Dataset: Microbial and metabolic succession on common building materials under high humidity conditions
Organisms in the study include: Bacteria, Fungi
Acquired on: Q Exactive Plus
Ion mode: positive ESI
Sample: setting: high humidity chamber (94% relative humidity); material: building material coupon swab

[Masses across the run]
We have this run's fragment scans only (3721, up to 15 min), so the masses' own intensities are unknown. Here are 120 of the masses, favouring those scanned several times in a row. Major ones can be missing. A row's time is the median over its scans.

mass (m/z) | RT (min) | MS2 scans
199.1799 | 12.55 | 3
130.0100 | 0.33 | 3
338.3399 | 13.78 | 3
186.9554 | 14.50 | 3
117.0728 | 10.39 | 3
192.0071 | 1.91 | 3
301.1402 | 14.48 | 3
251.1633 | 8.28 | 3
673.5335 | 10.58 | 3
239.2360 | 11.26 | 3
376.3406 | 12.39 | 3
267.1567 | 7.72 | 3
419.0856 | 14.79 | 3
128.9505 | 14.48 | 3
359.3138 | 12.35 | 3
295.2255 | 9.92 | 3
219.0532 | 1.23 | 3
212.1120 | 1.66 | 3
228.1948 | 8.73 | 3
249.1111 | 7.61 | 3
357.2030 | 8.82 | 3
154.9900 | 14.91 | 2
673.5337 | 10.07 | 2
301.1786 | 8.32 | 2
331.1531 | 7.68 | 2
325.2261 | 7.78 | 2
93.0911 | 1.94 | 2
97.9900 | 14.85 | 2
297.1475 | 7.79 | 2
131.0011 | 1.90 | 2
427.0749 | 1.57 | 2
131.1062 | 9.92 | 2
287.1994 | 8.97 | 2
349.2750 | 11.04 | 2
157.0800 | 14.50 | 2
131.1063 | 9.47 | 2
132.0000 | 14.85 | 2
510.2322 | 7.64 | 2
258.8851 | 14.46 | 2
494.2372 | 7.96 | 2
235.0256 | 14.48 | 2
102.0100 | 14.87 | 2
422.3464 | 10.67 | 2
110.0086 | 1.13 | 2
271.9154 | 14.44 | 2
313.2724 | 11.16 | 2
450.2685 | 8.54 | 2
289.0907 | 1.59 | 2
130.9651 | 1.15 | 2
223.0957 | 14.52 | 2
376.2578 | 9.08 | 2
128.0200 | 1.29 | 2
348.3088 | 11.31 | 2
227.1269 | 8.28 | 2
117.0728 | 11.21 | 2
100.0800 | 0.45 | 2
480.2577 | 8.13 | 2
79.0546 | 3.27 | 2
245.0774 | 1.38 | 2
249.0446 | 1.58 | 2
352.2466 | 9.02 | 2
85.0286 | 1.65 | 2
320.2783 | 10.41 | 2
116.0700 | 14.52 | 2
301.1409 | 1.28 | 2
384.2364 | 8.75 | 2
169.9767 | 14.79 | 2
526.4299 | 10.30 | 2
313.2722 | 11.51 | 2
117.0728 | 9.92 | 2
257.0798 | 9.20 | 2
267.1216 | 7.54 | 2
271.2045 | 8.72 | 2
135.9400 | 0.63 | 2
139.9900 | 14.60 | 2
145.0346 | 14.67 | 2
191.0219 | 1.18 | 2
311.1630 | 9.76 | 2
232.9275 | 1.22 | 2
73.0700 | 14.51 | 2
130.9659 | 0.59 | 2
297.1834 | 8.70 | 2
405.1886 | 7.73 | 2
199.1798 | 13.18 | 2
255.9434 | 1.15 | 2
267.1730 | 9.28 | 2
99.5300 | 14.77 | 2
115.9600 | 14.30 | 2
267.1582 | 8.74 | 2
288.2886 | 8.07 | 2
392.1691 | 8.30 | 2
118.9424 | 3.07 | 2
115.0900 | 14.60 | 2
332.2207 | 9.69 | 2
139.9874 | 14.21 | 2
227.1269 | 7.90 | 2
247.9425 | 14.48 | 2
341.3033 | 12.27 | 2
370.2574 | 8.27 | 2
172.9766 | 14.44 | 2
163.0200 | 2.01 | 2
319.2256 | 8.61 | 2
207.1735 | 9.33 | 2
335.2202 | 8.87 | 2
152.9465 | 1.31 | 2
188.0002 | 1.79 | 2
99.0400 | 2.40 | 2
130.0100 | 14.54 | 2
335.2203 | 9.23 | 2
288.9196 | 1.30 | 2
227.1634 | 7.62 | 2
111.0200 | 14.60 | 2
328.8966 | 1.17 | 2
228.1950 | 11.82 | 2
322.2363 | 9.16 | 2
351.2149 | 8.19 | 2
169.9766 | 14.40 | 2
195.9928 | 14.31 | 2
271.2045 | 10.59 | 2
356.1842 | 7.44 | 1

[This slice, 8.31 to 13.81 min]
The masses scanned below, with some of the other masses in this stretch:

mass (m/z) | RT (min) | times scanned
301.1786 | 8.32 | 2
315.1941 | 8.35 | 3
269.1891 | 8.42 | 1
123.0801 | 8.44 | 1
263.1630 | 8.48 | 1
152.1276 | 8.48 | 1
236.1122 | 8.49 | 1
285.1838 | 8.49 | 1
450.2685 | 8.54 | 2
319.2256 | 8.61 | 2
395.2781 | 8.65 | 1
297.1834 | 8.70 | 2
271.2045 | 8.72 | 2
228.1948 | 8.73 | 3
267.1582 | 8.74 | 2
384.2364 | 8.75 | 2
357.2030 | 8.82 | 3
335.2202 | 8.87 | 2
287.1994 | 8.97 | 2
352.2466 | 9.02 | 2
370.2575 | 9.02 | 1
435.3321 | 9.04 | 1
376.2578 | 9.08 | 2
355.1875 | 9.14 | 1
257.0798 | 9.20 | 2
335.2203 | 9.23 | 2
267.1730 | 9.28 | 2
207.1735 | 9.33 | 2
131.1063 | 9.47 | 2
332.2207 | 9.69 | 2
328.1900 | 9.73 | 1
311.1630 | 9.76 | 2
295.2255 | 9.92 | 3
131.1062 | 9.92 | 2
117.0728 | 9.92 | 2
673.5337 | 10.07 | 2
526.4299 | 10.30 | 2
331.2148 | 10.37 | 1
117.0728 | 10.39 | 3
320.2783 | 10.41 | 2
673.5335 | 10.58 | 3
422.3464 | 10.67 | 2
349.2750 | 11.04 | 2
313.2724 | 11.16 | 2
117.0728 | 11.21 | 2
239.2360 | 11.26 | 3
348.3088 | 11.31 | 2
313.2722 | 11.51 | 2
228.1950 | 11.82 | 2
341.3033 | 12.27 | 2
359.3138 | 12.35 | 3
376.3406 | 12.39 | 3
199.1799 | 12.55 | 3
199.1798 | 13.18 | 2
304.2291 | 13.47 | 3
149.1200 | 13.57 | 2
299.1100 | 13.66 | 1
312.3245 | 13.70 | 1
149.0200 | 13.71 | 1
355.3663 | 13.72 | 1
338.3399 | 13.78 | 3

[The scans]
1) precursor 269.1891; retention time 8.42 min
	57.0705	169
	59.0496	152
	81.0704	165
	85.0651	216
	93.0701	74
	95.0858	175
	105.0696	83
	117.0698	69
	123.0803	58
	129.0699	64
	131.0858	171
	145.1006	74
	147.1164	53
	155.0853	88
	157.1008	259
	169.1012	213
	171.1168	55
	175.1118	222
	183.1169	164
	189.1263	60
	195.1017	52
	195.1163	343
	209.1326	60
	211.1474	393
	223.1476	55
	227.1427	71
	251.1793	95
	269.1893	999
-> The ion is C19H25O+. Estimated probability 1.00.
Fragment ions: 57.0705 = C4H9+ | 59.0496 = C3H7O+ | 81.0704 = C6H9+ | 85.0651 = C5H9O+ | 93.0701 = C7H9+ | 95.0858 = C7H11+ | 105.0696 = C8H9+ | 117.0698 = C9H9+ | 123.0803 = C8H11O+ | 129.0699 = C10H9+ | 131.0858 = C10H11+ | 145.1006 = C11H13+ | 147.1164 = C11H15+ | 155.0853 = C12H11+ | 157.1008 = C12H13+ | 169.1012 = C13H13+ | 171.1168 = C13H15+ | 175.1118 = C12H15O+ | 183.1169 = C14H15+ | 189.1263 = C13H17O+ | 195.1163 = C15H15+ | 209.1326 = C16H17+ | 211.1474 = C16H19+ | 223.1476 = C17H19+ | 227.1427 = C16H19O+ | 251.1793 = C19H23+ | 269.1893 = C19H25O+ precursor

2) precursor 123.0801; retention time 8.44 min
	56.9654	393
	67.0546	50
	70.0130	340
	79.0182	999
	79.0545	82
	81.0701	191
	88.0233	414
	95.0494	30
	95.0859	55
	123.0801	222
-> Ion C8H11O+, likely [M+H]+ of C8H10O; structure open. Estimated probability 0.98.
Fragment ions: 67.0546 = C5H7+ | 79.0182 = C5H3O+ | 79.0545 = C6H7+ | 81.0701 = C6H9+ | 95.0859 = C7H11+ | 123.0801 = C8H11O+ precursor

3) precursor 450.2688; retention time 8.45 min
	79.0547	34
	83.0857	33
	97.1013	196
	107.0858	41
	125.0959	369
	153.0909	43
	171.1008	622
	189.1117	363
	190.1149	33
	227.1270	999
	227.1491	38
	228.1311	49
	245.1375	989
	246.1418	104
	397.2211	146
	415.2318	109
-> Ion formula probably C21H40NO9+.
Fragment ions: 97.1013 = C7H13+ | 107.0858 = C8H11+ | 125.0959 = C8H13O+ | 153.0909 = C9H13O2+ | 171.1008 = C9H15O3+ | 189.1117 = C9H17O4+ | 227.1270 = C12H19O4+ | 245.1375 = C12H21O5+ | 397.2211 = C21H33O7+ | 415.2318 = C21H35O8+

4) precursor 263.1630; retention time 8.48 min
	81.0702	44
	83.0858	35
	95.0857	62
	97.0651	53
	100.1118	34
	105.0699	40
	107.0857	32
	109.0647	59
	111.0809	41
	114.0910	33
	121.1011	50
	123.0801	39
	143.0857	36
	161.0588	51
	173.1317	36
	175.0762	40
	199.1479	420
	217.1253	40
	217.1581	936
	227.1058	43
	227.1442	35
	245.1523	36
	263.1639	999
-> The ion is C16H23O3+. Estimated probability 1.00.
Fragment ions: 81.0702 = C6H9+ | 95.0857 = C7H11+ | 97.0651 = C6H9O+ | 105.0699 = C8H9+ | 109.0647 = C7H9O+ | 111.0809 = C7H11O+ | 121.1011 = C9H13+ | 123.0801 = C8H11O+ | 161.0588 = C10H9O2+ | 199.1479 = C15H19+ | 217.1581 = C15H21O+ | 263.1639 = C16H23O3+ precursor

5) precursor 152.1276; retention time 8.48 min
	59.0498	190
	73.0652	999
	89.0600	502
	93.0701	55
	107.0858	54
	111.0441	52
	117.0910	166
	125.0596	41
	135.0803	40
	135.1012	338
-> Ion C6H18NO3+, likely [M+NH4]+ of C6H14O3; structure open. Estimated probability 0.99. Class: Organooxygen compounds.
Fragment ions: 59.0498 = C3H7O+ | 73.0652 = C4H9O+ | 89.0600 = C4H9O2+ | 117.0910 = C6H13O2+ | 135.1012 = C6H15O3+
Chance of each structure for C6H14O3 [M+NH4]+: 2-(2-Ethoxyethoxy)ethanol, CCOCCOCCO 50% | something else 50%

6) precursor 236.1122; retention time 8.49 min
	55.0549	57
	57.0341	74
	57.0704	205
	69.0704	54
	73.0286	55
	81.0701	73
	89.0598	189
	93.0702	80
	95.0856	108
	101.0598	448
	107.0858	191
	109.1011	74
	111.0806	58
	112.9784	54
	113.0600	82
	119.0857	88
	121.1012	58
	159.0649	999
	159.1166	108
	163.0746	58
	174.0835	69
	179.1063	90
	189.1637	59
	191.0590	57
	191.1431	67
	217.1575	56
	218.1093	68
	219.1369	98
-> Ion C9H18NO6+, likely [M+NH4]+ of C9H14O6; structure open. Estimated probability 0.94.
Fragment ions: 55.0549 = C4H7+ | 57.0341 = C3H5O+ | 57.0704 = C4H9+ | 69.0704 = C5H9+ | 73.0286 = C3H5O2+ | 81.0701 = C6H9+ | 89.0598 = C4H9O2+ | 93.0702 = C7H9+ | 95.0856 = C7H11+ | 101.0598 = C5H9O2+ | 107.0858 = C8H11+ | 109.1011 = C8H13+ | 111.0806 = C7H11O+ | 113.0600 = C6H9O2+ | 159.0649 = C7H11O4+
Chance of each structure for C9H14O6 [M+NH4]+: 1,1-diacetyloxypropan-2-yl acetate, CC(=O)OC(C)C(OC(C)=O)OC(C)=O 23% | triacetin, CC(=O)OCC(COC(C)=O)OC(C)=O 22% | something else 55%

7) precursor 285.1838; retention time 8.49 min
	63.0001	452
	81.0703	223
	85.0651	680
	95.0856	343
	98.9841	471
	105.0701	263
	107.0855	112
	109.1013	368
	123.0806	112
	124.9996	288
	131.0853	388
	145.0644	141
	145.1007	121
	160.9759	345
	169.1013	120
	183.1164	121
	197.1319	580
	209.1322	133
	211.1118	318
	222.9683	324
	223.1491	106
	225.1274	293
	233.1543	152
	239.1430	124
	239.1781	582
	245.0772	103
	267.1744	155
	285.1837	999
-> The ion is C19H25O2+. Estimated probability 1.00.
Fragment ions: 81.0703 = C6H9+ | 85.0651 = C5H9O+ | 95.0856 = C7H11+ | 105.0701 = C8H9+ | 107.0855 = C8H11+ | 109.1013 = C8H13+ | 123.0806 = C8H11O+ | 131.0853 = C10H11+ | 145.0644 = C10H9O+ | 145.1007 = C11H13+ | 169.1013 = C13H13+ | 183.1164 = C14H15+ | 197.1319 = C15H17+ | 209.1322 = C16H17+ | 211.1118 = C15H15O+ | 225.1274 = C16H17O+ | 233.1543 = C15H21O2+ | 239.1430 = C17H19O+ | 239.1781 = C18H23+ | 267.1744 = C19H23O+ | 285.1837 = C19H25O2+ precursor

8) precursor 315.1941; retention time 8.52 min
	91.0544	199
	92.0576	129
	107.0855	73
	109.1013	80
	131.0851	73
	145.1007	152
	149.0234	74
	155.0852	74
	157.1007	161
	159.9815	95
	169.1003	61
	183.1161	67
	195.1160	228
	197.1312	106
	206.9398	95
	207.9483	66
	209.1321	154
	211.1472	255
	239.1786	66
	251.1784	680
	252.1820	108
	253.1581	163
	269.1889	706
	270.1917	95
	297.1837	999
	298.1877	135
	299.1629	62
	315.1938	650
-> The ion is C20H27O3+. Estimated probability 1.00. Class: Prenol lipids.
Fragment ions: 91.0544 = C7H7+ | 107.0855 = C8H11+ | 109.1013 = C8H13+ | 131.0851 = C10H11+ | 145.1007 = C11H13+ | 149.0234 = C8H5O3+ | 155.0852 = C12H11+ | 157.1007 = C12H13+ | 169.1003 = C13H13+ | 183.1161 = C14H15+ | 195.1160 = C15H15+ | 197.1312 = C15H17+ | 209.1321 = C16H17+ | 211.1472 = C16H19+ | 239.1786 = C18H23+ | 251.1784 = C19H23+ | 253.1581 = C18H21O+ | 269.1889 = C19H25O+ | 297.1837 = C20H25O2+ | 299.1629 = C19H23O3+ | 315.1938 = C20H27O3+ precursor

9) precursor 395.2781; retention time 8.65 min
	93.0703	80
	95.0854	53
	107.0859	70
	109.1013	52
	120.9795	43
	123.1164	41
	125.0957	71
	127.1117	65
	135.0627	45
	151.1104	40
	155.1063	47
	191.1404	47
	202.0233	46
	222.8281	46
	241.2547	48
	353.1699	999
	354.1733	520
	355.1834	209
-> Ion formula probably C23H39O5+. The call may need more than this one scan. Some main peaks are unassigned, so the spectrum may be mixed.

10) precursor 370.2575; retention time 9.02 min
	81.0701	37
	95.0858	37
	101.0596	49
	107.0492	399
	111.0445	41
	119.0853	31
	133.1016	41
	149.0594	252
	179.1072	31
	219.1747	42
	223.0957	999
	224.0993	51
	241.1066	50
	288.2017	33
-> The ion is C20H36NO5+. Some main peaks are unassigned, so the spectrum may be mixed.

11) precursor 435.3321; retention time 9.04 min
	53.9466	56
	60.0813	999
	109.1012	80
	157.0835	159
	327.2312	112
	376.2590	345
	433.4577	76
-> Precursor loses C3H9N to 376.2590. By mass alone: 109.1012 C8H13+, 60.0813 C3H10N+. Candidate ion formulas, none certain: C24H43N4O3+, score 0.27.

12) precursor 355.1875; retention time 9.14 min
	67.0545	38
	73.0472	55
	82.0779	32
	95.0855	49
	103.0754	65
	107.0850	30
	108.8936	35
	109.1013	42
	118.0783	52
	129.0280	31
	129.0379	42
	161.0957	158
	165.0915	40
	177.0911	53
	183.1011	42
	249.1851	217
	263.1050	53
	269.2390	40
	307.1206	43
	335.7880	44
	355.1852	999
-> By mass alone: 165.0915 C10H13O2+, 109.1013 C8H13+, 107.0850 C8H11+, 103.0754 C5H11O2+, 95.0855 C7H11+, 67.0545 C5H7+. Candidate ion formulas, none certain: C22H27O4+, score 0.16.

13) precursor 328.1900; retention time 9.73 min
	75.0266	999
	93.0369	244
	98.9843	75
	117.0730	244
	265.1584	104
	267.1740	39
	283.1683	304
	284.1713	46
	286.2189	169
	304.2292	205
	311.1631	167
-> Ion formula probably C20H26NO3+. Another ion of the same compound would help confirm this. Some main peaks are unassigned, so the spectrum may be mixed.

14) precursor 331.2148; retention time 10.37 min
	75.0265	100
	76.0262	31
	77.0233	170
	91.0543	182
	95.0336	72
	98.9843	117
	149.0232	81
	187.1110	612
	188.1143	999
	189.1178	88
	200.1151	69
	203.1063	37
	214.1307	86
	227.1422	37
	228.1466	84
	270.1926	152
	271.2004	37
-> By mass alone: 91.0543 C7H7+, 77.0233 C2H5O3+. Commonly read as 91.0543 (benzyl or tropylium), though other structures fit.

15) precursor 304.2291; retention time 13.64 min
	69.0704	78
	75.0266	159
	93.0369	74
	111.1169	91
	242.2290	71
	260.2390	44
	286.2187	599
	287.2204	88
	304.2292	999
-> Precursor loses H2O to 286.2187. Candidate ion formulas, none certain: C16H34NO2S+, score 0.54. If right, neutral C16H33NO2S, [M+H]+. Assuming C16H34NO2S+: assigned ions: 286.2187 C16H32NOS+, 260.2390 C15H34NS+, 111.1169 C8H15+, 93.0369 C3H9OS+, 75.0266 C3H7S+, 69.0704 C5H9+.

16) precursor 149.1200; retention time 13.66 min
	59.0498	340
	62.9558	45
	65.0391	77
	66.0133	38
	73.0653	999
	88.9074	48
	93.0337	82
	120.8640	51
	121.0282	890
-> Unassigned.

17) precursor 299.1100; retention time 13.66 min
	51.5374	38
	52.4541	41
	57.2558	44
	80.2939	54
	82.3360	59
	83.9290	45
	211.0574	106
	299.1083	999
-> Ion formula probably C12H20NaO7+. This scan alone may not settle the call.

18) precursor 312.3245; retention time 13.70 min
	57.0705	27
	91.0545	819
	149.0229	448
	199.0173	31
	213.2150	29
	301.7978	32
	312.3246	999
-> Ion formula probably C20H42NO+.

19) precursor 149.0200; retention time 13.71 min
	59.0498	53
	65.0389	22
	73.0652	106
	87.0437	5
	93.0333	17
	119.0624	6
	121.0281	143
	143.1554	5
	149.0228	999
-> The ion is C8H5O3+. Estimated probability 0.91.
Fragment ions: 65.0389 = C5H5+ | 93.0333 = C6H5O+ | 121.0281 = C7H5O2+ | 149.0228 = C8H5O3+ precursor

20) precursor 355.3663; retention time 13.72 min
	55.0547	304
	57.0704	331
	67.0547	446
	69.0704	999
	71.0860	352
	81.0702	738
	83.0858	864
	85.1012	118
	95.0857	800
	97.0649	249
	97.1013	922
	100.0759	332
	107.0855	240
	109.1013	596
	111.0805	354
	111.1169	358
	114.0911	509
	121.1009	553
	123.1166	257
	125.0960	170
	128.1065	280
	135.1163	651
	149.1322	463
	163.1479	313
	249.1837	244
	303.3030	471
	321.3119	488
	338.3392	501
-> Tentatively the lipid FA 22:1 amide (C22H43NO, [M+NH4]+). Estimated probability 0.60.
Fragment ions: 55.0547 = C4H7+ | 57.0704 = C4H9+ | 67.0547 = C5H7+ | 69.0704 = C5H9+ | 71.0860 = C5H11+ | 81.0702 = C6H9+ | 83.0858 = C6H11+ | 85.1012 = C6H13+ | 95.0857 = C7H11+ | 97.0649 = C6H9O+ | 97.1013 = C7H13+ | 100.0759 = C5H10NO+ | 107.0855 = C8H11+ | 109.1013 = C8H13+ | 111.0805 = C7H11O+ | 111.1169 = C8H15+ | 114.0911 = C6H12NO+ | 121.1009 = C9H13+ | 123.1166 = C9H15+ | 125.0960 = C8H13O+ | 128.1065 = C7H14NO+ | 135.1163 = C10H15+ | 149.1322 = C11H17+ | 163.1479 = C12H19+

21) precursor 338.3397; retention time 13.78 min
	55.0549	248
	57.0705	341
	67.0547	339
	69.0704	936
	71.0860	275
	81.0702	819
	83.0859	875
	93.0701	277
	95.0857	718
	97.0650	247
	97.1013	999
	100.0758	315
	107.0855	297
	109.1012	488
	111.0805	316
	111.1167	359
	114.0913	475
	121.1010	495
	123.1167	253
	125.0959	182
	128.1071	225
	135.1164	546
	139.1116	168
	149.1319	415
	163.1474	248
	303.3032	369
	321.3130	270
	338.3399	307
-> Elutes with scan 20, and the two masses fit one molecule, C22H43NO, as [M+NH4]+ there and [M+H]+ here. C22H43NO, seen as [M+H]+: FA 22:1 amide. The chain is known only by its carbons and double bonds. (fatty acid amide).
Fragment ions: 57.0705 = C4H9+ | 67.0547 = C5H7+ | 69.0704 = C5H9+ | 71.0860 = C5H11+ | 81.0702 = C6H9+ | 83.0859 = C6H11+ | 93.0701 = C7H9+ | 95.0857 = C7H11+ | 97.0650 = C6H9O+ | 97.1013 = C7H13+ | 100.0758 = C5H10NO+ | 107.0855 = C8H11+ | 109.1012 = C8H13+ | 111.0805 = C7H11O+ | 111.1167 = C8H15+ | 114.0913 = C6H12NO+ | 121.1010 = C9H13+ | 123.1167 = C9H15+ | 125.0959 = C8H13O+ | 128.1071 = C7H14NO+ | 135.1164 = C10H15+ | 139.1116 = C9H15O+ | 149.1319 = C11H17+ | 163.1474 = C12H19+ | 303.3032 = C22H39+ | 321.3130 = C22H41O+ | 338.3399 = C22H44NO+ precursor

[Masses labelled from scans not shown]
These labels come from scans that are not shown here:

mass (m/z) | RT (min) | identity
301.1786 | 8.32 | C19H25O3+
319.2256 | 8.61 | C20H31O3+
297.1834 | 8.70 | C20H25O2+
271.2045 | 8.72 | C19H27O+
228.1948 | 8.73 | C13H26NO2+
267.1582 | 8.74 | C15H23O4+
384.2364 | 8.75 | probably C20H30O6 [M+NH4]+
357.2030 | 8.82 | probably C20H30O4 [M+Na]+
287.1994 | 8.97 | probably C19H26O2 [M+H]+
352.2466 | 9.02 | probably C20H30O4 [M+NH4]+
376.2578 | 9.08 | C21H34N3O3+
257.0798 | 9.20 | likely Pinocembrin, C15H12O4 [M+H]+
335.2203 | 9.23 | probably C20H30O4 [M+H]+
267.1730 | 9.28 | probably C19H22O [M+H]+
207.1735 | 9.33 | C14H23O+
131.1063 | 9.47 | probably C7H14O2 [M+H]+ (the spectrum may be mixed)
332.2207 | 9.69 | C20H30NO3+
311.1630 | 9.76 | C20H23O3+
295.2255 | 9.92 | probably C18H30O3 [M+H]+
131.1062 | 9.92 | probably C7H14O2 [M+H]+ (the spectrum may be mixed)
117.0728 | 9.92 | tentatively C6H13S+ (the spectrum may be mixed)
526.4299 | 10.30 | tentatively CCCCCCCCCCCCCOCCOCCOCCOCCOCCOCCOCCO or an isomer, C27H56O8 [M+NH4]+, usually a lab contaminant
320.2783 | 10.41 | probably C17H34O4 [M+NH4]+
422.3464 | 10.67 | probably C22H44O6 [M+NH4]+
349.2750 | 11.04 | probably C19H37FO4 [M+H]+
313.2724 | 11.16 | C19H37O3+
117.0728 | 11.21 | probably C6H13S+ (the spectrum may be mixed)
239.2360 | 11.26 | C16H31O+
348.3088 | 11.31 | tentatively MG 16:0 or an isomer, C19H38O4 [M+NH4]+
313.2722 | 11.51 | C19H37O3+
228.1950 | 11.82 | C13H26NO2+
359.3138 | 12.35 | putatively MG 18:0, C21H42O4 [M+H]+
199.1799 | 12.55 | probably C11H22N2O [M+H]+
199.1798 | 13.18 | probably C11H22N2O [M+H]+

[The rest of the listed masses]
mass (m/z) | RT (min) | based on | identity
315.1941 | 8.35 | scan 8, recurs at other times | C20H27O3+ (perhaps background, or a peak's tail)
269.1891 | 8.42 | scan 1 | C19H25O+
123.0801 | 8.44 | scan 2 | probably C8H10O [M+H]+
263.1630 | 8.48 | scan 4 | C16H23O3+
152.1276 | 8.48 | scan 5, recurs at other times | probably C6H14O3 [M+NH4]+ (perhaps background, or a peak's tail)
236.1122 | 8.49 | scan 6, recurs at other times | probably C9H14O6 [M+NH4]+ (perhaps background, or a peak's tail)
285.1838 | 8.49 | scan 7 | C19H25O2+
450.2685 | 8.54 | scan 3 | tentatively C21H40NO9+
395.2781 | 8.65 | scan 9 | tentatively C23H39O5+ (the spectrum may be mixed)
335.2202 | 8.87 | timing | probably [M+H]+ of the molecule that gives 357.2030 (C20H30O4)
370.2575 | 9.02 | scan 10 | probably C20H36NO5+ (the spectrum may be mixed)
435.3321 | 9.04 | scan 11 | unknown
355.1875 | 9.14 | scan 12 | unknown
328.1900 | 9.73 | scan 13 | tentatively C20H26NO3+ (the spectrum may be mixed)
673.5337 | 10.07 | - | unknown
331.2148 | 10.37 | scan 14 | unknown
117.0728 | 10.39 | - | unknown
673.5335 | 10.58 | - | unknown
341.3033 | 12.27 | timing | probably [M+H-H2O]+ of the molecule that gives 359.3138 (putatively MG 18:0)
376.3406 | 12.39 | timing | probably [M+NH4]+ of the molecule that gives 359.3138 (putatively MG 18:0)
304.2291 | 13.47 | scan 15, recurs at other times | unknown (perhaps background, or a peak's tail)
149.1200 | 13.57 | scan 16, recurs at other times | unknown (perhaps background, or a peak's tail)
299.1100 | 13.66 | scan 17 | tentatively C12H20NaO7+
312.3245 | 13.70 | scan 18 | tentatively C20H42NO+
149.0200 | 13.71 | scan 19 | C8H5O3+
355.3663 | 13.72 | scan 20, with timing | probably [M+NH4]+ of the molecule that gives 338.3399 (putatively FA 22:1 amide), usually a lab contaminant
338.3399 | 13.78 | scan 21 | putatively FA 22:1 amide, C22H43NO [M+H]+, usually a lab contaminant

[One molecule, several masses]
- At 8.82 min, 2 masses probably come from one molecule, C20H30O4: 357.2030 [M+Na]+ and 335.2202 [M+H]+.
- At 12.35 min, 3 masses probably come from one molecule, putatively MG 18:0 (C21H42O4): 359.3138 [M+H]+, 376.3406 [M+NH4]+ and 341.3033 [M+H-H2O]+.
- At 13.78 min, 2 masses probably come from one molecule, putatively FA 22:1 amide (C22H43NO), usually a lab contaminant: 338.3399 [M+H]+ and 355.3663 [M+NH4]+.